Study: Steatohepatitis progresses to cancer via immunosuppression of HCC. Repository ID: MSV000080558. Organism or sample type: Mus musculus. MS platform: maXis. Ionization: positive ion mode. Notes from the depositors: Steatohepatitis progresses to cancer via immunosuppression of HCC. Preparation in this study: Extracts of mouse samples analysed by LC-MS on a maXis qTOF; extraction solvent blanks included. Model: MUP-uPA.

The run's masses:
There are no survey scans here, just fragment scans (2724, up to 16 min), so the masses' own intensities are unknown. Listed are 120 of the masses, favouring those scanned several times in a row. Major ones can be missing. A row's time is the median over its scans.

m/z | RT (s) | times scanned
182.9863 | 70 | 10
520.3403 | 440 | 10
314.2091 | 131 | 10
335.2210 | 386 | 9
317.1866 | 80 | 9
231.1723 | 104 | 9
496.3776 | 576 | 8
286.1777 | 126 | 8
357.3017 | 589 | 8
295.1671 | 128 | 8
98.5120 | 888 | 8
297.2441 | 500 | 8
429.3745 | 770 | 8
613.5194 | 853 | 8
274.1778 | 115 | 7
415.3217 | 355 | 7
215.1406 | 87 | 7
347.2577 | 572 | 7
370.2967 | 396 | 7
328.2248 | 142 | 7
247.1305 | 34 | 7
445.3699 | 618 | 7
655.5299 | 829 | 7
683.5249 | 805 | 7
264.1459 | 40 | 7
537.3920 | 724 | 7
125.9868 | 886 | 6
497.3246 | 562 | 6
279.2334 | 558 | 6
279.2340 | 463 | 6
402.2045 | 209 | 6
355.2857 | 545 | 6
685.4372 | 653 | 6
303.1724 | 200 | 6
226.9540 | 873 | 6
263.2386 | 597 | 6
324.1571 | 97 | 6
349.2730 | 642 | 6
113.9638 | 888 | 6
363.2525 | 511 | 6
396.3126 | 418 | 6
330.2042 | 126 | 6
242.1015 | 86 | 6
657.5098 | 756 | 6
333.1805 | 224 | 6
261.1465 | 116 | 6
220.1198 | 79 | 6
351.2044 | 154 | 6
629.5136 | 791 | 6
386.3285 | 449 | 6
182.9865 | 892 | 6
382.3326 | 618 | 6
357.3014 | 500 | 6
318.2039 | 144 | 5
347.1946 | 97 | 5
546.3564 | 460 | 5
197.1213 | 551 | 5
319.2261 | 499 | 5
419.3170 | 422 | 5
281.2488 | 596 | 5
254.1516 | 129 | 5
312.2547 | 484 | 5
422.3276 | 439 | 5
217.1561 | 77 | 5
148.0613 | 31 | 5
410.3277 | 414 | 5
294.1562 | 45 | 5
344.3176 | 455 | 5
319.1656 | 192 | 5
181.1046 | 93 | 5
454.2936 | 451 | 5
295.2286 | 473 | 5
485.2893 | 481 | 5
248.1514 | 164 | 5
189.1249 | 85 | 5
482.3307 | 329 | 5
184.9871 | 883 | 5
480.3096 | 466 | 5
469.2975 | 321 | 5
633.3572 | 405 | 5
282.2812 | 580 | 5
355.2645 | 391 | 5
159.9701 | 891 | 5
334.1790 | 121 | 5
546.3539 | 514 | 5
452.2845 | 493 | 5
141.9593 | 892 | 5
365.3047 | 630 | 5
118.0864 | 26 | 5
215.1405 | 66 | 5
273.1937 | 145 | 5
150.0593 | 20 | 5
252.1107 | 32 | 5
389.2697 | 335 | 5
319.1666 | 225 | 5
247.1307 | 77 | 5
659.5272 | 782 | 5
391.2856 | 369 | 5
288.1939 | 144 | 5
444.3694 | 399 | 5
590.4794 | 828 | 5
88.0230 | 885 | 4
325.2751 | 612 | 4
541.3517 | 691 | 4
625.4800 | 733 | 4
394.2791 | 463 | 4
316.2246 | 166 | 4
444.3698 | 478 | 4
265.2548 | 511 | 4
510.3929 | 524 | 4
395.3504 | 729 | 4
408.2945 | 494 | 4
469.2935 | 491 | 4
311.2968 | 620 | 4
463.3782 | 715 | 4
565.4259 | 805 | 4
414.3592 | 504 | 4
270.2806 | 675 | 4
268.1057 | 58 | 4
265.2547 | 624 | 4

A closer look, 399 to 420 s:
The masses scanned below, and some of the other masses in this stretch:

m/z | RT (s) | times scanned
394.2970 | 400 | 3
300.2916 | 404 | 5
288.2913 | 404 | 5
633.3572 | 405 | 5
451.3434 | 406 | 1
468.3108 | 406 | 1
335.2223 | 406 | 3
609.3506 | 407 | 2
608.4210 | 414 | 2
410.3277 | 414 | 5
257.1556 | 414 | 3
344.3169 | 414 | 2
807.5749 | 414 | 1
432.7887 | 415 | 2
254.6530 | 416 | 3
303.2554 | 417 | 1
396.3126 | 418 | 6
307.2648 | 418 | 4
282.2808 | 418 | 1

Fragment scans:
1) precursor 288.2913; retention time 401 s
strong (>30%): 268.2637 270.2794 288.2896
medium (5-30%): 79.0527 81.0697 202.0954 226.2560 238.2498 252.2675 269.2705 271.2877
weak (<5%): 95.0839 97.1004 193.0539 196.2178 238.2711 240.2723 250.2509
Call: Tentative composition C17H38NO2+.
Peaks: m/z 288.2896 C17H38NO2+ precursor | m/z 270.2794 C17H36NO+ loss of H2O | m/z 252.2675 C17H34N+ loss of 2 H2O | m/z 226.2560 C15H32N+ loss of C2H6O2 | m/z 97.1004 C7H13+ | m/z 95.0839 C7H11+ | m/z 81.0697 C6H9+ | m/z 79.0527 C6H7+

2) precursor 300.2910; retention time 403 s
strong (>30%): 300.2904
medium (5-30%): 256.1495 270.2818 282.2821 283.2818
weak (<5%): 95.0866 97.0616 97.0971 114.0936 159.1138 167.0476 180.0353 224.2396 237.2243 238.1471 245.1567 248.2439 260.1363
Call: Composition C18H38NO2+; not identified further.

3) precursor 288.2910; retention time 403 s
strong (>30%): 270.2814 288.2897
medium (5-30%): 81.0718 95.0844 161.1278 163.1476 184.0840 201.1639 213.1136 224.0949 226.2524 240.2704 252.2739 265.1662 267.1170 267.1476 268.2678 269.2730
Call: Likely formula C17H37NO2 ([M+H]+, ion C17H38NO2+).
Peaks: m/z 288.2897 C17H38NO2+ precursor | m/z 270.2814 C17H36NO+ loss of H2O | m/z 240.2704 C16H34N+ loss of CH4O2 | m/z 226.2524 C15H32N+ loss of C2H6O2 | m/z 95.0844 C7H11+ | m/z 81.0718 C6H9+

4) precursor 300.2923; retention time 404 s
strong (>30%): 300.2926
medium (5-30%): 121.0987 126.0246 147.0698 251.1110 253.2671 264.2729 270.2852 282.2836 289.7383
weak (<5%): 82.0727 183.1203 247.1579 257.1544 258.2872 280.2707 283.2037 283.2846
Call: Tentative composition C18H38NO2+.

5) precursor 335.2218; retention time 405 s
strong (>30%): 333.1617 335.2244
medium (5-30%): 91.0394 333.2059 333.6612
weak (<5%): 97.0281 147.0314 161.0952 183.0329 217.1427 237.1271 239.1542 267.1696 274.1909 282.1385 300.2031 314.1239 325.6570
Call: Tentative composition C20H31O4+. A better scan would help confirm this.

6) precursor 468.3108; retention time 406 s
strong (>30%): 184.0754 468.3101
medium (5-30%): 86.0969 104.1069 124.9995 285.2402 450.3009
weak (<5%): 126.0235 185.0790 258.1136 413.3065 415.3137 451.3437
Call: lysophosphatidylcholine; LPC 14:0; C22H46NO7P; [M+H]+. The spectrum gives chain length, not branching or attachment site.
Peaks: m/z 468.3101 C22H47NO7P+ precursor | m/z 450.3009 C22H45NO6P+ loss of H2O | m/z 285.2402 C17H33O3+ loss of C5H14NO4P | m/z 258.1136 C8H21NO6P+ | m/z 124.9995 C2H6O4P+ | m/z 104.1069 C5H14NO+ | m/z 86.0969 C5H12N+

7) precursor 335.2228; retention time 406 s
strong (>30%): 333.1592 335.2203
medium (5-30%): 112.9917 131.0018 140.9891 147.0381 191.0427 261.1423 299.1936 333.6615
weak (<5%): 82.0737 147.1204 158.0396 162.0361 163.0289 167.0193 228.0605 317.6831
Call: Tentative composition C20H31O4+.

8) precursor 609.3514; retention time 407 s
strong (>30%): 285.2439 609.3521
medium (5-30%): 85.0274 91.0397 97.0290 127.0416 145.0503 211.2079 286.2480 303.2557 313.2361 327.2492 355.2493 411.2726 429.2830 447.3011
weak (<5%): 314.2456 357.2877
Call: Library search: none. Formula: undetermined. Losses from the precursor: C6H10O5 to 447.3011, C6H12O6 to 429.2830, C12H20O10 to 285.2439.

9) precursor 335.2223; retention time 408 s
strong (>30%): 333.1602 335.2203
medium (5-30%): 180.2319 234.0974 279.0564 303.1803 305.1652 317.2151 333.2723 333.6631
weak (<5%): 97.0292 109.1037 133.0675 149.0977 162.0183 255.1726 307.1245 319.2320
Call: Tentative composition C20H31O4+. A better scan would help confirm this.

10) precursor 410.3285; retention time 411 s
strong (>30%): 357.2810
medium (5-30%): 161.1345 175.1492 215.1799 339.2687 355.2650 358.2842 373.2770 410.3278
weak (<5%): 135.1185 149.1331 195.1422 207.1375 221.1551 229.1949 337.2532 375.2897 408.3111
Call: Likely ChenoDeoxyCholic acid, CC(CCC(=O)O)C1CCC2C3C(O)CC4CC(O)CCC4(C)C3CCC12C or a close isomer (C24H40O4, [M+NH4]+). Class: Steroids and steroid derivatives.
Peaks: m/z 410.3278 C24H44NO4+ precursor | m/z 375.2897 C24H39O3+ loss of H2O + NH3 | m/z 357.2810 C24H37O2+ loss of 2 H2O + NH3 | m/z 339.2687 C24H35O+ | m/z 215.1799 C16H23+ | m/z 175.1492 C13H19+ | m/z 161.1345 C12H17+ | m/z 135.1185 C10H15+

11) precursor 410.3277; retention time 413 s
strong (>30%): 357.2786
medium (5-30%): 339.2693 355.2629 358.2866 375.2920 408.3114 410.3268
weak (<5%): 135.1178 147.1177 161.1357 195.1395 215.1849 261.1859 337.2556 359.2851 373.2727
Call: Likely ChenoDeoxyCholic acid, CC(CCC(=O)O)C1CCC2C3C(O)CC4CC(O)CCC4(C)C3CCC12C or a close isomer (C24H40O4, [M+NH4]+). Class: Steroids and steroid derivatives.
Peaks: m/z 410.3268 C24H44NO4+ precursor | m/z 375.2920 C24H39O3+ loss of H2O + NH3 | m/z 357.2786 C24H37O2+ loss of 2 H2O + NH3 | m/z 339.2693 C24H35O+

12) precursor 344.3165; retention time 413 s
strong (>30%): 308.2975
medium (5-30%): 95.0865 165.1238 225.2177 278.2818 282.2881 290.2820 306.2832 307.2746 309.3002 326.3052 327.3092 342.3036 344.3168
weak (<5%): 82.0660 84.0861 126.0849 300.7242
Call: Likely formula C20H41NO3 ([M+H]+, ion C20H42NO3+).
Peaks: m/z 344.3168 C20H42NO3+ precursor | m/z 326.3052 C20H40NO2+ loss of H2O | m/z 308.2975 C20H38NO+ loss of 2 H2O | m/z 290.2820 C20H36N+ loss of 3 H2O | m/z 278.2818 C19H36N+ | m/z 95.0865 C7H11+ | m/z 82.0660 C5H8N+

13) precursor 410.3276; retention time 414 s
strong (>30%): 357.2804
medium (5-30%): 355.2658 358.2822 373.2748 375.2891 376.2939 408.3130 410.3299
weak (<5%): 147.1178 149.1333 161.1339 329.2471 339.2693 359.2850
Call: Likely ChenoDeoxyCholic acid, CC(CCC(=O)O)C1CCC2C3C(O)CC4CC(O)CCC4(C)C3CCC12C or a close isomer (C24H40O4, [M+NH4]+). Class: Steroids and steroid derivatives.
Peaks: m/z 410.3299 C24H44NO4+ precursor | m/z 375.2891 C24H39O3+ loss of H2O + NH3 | m/z 357.2804 C24H37O2+ loss of 2 H2O + NH3 | m/z 339.2693 C24H35O+

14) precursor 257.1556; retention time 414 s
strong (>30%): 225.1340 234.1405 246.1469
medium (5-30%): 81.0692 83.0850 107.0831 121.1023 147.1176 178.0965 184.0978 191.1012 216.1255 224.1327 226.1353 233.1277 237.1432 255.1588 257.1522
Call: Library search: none. Formula: undetermined. Small ions: 121.1023 C9H13+, 83.0850 C6H11+.

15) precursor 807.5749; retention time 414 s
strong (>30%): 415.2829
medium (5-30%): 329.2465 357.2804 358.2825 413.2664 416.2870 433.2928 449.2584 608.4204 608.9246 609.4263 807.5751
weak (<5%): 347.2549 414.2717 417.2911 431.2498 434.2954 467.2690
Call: Comes out with scan 10, and together they fit one molecule, C24H40O4, as [M+NH4]+ there and [2M+Na]+ here. The ion is then C48H80NaO8+.
Peaks: m/z 807.5751 C48H80NaO8+ precursor | m/z 449.2584 C25H37O7+

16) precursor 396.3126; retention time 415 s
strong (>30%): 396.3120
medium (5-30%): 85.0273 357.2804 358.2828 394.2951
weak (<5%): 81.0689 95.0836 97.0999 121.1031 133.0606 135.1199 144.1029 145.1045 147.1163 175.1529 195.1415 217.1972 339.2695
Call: Lipid: CAR 16:2 (C23H41NO4, [M+H]+).
Peaks: m/z 396.3120 C23H42NO4+ precursor | m/z 217.1972 C16H25+ loss of C7H17NO4 | m/z 147.1163 C11H15+ | m/z 144.1029 C7H14NO2+ | m/z 121.1031 C9H13+ | m/z 97.0999 C7H13+ | m/z 85.0273 C4H5O2+ | m/z 81.0689 C6H9+

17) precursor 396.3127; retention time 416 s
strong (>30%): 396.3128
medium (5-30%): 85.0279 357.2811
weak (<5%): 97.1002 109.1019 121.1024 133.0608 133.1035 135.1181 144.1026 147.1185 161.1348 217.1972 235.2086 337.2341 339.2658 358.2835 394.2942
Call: Level 3: CAR 16:2 | C23H41NO4 | [M+H]+.
Peaks: m/z 396.3128 C23H42NO4+ precursor | m/z 235.2086 C16H27O+ loss of C7H15NO3 | m/z 217.1972 C16H25+ loss of C7H17NO4 | m/z 161.1348 C12H17+ | m/z 147.1185 C11H15+ | m/z 144.1026 C7H14NO2+ | m/z 135.1181 C10H15+ | m/z 121.1024 C9H13+ | m/z 109.1019 C8H13+ | m/z 97.1002 C7H13+ | m/z 85.0279 C4H5O2+

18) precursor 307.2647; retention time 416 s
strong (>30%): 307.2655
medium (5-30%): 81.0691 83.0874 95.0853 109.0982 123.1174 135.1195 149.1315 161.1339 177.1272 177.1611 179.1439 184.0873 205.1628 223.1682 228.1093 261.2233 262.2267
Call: Composition C20H35O2+; not identified further.
Peaks: m/z 307.2655 C20H35O2+ precursor | m/z 261.2233 C18H29O+ loss of C2H6O | m/z 223.1682 C14H23O2+ loss of C6H12 | m/z 179.1439 C12H19O+ loss of C8H16O | m/z 177.1272 C12H17O+ loss of C8H18O | m/z 161.1339 C12H17+ loss of C8H18O2 | m/z 149.1315 C11H17+ loss of C9H18O2 | m/z 123.1174 C9H15+ loss of C11H20O2 | m/z 95.0853 C7H11+ | m/z 83.0874 C6H11+ | m/z 81.0691 C6H9+

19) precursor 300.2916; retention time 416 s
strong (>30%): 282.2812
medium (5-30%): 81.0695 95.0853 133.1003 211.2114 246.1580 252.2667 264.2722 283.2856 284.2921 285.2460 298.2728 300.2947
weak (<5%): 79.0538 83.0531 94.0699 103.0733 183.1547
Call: Likely formula C18H37NO2 ([M+H]+, ion C18H38NO2+).
Peaks: m/z 282.2812 C18H36NO+ loss of H2O | m/z 264.2722 C18H34N+ loss of 2 H2O | m/z 252.2667 C17H34N+ loss of CH4O2 | m/z 133.1003 C10H13+ | m/z 95.0853 C7H11+ | m/z 81.0695 C6H9+ | m/z 79.0538 C6H7+

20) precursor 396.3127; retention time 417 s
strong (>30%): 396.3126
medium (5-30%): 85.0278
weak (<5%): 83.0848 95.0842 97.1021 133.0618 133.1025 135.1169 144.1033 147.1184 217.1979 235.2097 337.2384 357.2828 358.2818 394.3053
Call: acylcarnitine; CAR 16:2; C23H41NO4; [M+H]+.
Peaks: m/z 337.2384 C20H33O4+ loss of C3H9N | m/z 217.1979 C16H25+ loss of C7H17NO4 | m/z 147.1184 C11H15+ | m/z 144.1033 C7H14NO2+ | m/z 135.1169 C10H15+ | m/z 133.1025 C10H13+ | m/z 97.1021 C7H13+ | m/z 95.0842 C7H11+ | m/z 85.0278 C4H5O2+ | m/z 83.0848 C6H11+

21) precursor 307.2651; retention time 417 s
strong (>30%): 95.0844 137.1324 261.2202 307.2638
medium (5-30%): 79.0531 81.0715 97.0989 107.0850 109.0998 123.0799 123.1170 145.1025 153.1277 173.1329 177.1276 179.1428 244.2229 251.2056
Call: A weak lead: FA 18:3 ethyl ester, C20H34O2, [M+H]+.
Peaks: m/z 307.2638 C20H35O2+ precursor | m/z 261.2202 C18H29O+ loss of C2H6O | m/z 179.1428 C12H19O+ loss of C8H16O | m/z 177.1276 C12H17O+ loss of C8H18O | m/z 153.1277 C10H17O+ loss of C10H18O | m/z 145.1025 C11H13+ | m/z 137.1324 C10H17+ loss of C10H18O2 | m/z 123.1170 C9H15+ loss of C11H20O2 | m/z 123.0799 C8H11O+ loss of C12H24O | m/z 109.0998 C8H13+ loss of C12H22O2 | m/z 107.0850 C8H11+ | m/z 95.0844 C7H11+ | m/z 81.0715 C6H9+ | m/z 79.0531 C6H7+

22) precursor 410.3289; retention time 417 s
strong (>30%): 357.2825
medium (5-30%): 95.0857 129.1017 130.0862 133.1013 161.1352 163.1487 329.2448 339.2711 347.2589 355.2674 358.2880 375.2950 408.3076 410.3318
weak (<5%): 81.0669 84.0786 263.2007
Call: Composition C24H44NO4+; not identified further. Class: Steroids and steroid derivatives.
Peaks: m/z 410.3318 C24H44NO4+ precursor | m/z 357.2825 C24H37O2+ loss of 2 H2O + NH3 | m/z 347.2589 C22H35O3+ | m/z 339.2711 C24H35O+ | m/z 329.2448 C22H33O2+ | m/z 263.2007 C17H27O2+ loss of C7H17NO2 | m/z 163.1487 C12H19+ | m/z 133.1013 C10H13+ | m/z 95.0857 C7H11+

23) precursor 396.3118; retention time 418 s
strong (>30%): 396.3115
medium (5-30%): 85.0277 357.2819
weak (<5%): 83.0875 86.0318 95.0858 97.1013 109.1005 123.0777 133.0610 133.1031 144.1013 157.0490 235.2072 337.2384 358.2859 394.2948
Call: Fragments are those of a acylcarnitine. Mass fits CAR 16:2, C23H41NO4, as [M+H]+.
Peaks: m/z 396.3115 C23H42NO4+ precursor | m/z 337.2384 C20H33O4+ loss of C3H9N | m/z 235.2072 C16H27O+ loss of C7H15NO3 | m/z 144.1013 C7H14NO2+ | m/z 95.0858 C7H11+ | m/z 85.0277 C4H5O2+

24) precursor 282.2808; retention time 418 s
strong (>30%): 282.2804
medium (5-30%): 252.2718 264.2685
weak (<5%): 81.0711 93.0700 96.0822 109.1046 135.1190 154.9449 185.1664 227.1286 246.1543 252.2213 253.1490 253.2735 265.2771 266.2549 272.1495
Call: Composition C18H36NO+; not identified further.
Peaks: m/z 282.2804 C18H36NO+ precursor | m/z 264.2685 C18H34N+ loss of H2O | m/z 252.2718 C17H34N+ loss of CH2O | m/z 135.1190 C10H15+ | m/z 96.0822 C6H10N+ loss of C12H26O | m/z 93.0700 C7H9+ | m/z 81.0711 C6H9+

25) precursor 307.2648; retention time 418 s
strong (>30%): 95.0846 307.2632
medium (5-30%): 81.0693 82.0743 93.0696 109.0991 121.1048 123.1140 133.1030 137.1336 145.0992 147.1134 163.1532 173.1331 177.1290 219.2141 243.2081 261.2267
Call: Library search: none. Formula: undetermined. Small ions: 137.1336 C10H17+.

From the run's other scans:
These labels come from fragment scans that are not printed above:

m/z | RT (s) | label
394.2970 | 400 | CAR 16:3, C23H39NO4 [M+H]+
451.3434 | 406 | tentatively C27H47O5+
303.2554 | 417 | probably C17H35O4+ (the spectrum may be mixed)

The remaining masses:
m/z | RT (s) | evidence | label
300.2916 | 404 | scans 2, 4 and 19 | probably C18H37NO2 [M+H]+
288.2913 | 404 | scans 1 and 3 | probably C17H37NO2 [M+H]+
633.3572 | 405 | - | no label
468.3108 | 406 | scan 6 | LPC 14:0, C22H46NO7P [M+H]+
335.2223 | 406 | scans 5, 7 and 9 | tentatively C20H31O4+
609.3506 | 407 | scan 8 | no label
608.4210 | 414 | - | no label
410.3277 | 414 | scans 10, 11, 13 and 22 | likely ChenoDeoxyCholic acid or an isomer, C24H40O4 [M+NH4]+
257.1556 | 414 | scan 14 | no label
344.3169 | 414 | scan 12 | probably C20H41NO3 [M+H]+
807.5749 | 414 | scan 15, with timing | probably [2M+Na]+ of the molecule that gives 410.3277 (likely ChenoDeoxyCholic acid or an isomer)
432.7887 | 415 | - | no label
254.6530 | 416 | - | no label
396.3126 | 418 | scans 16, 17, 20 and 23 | CAR 16:2, C23H41NO4 [M+H]+
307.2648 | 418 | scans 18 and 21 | tentatively FA 18:3 ethyl ester, C20H34O2 [M+H]+
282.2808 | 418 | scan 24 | C18H36NO+

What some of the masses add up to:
- At 414 s, 2 masses probably come from one molecule, likely ChenoDeoxyCholic acid or an isomer (C24H40O4): 410.3277 [M+NH4]+ and 807.5749 [2M+Na]+.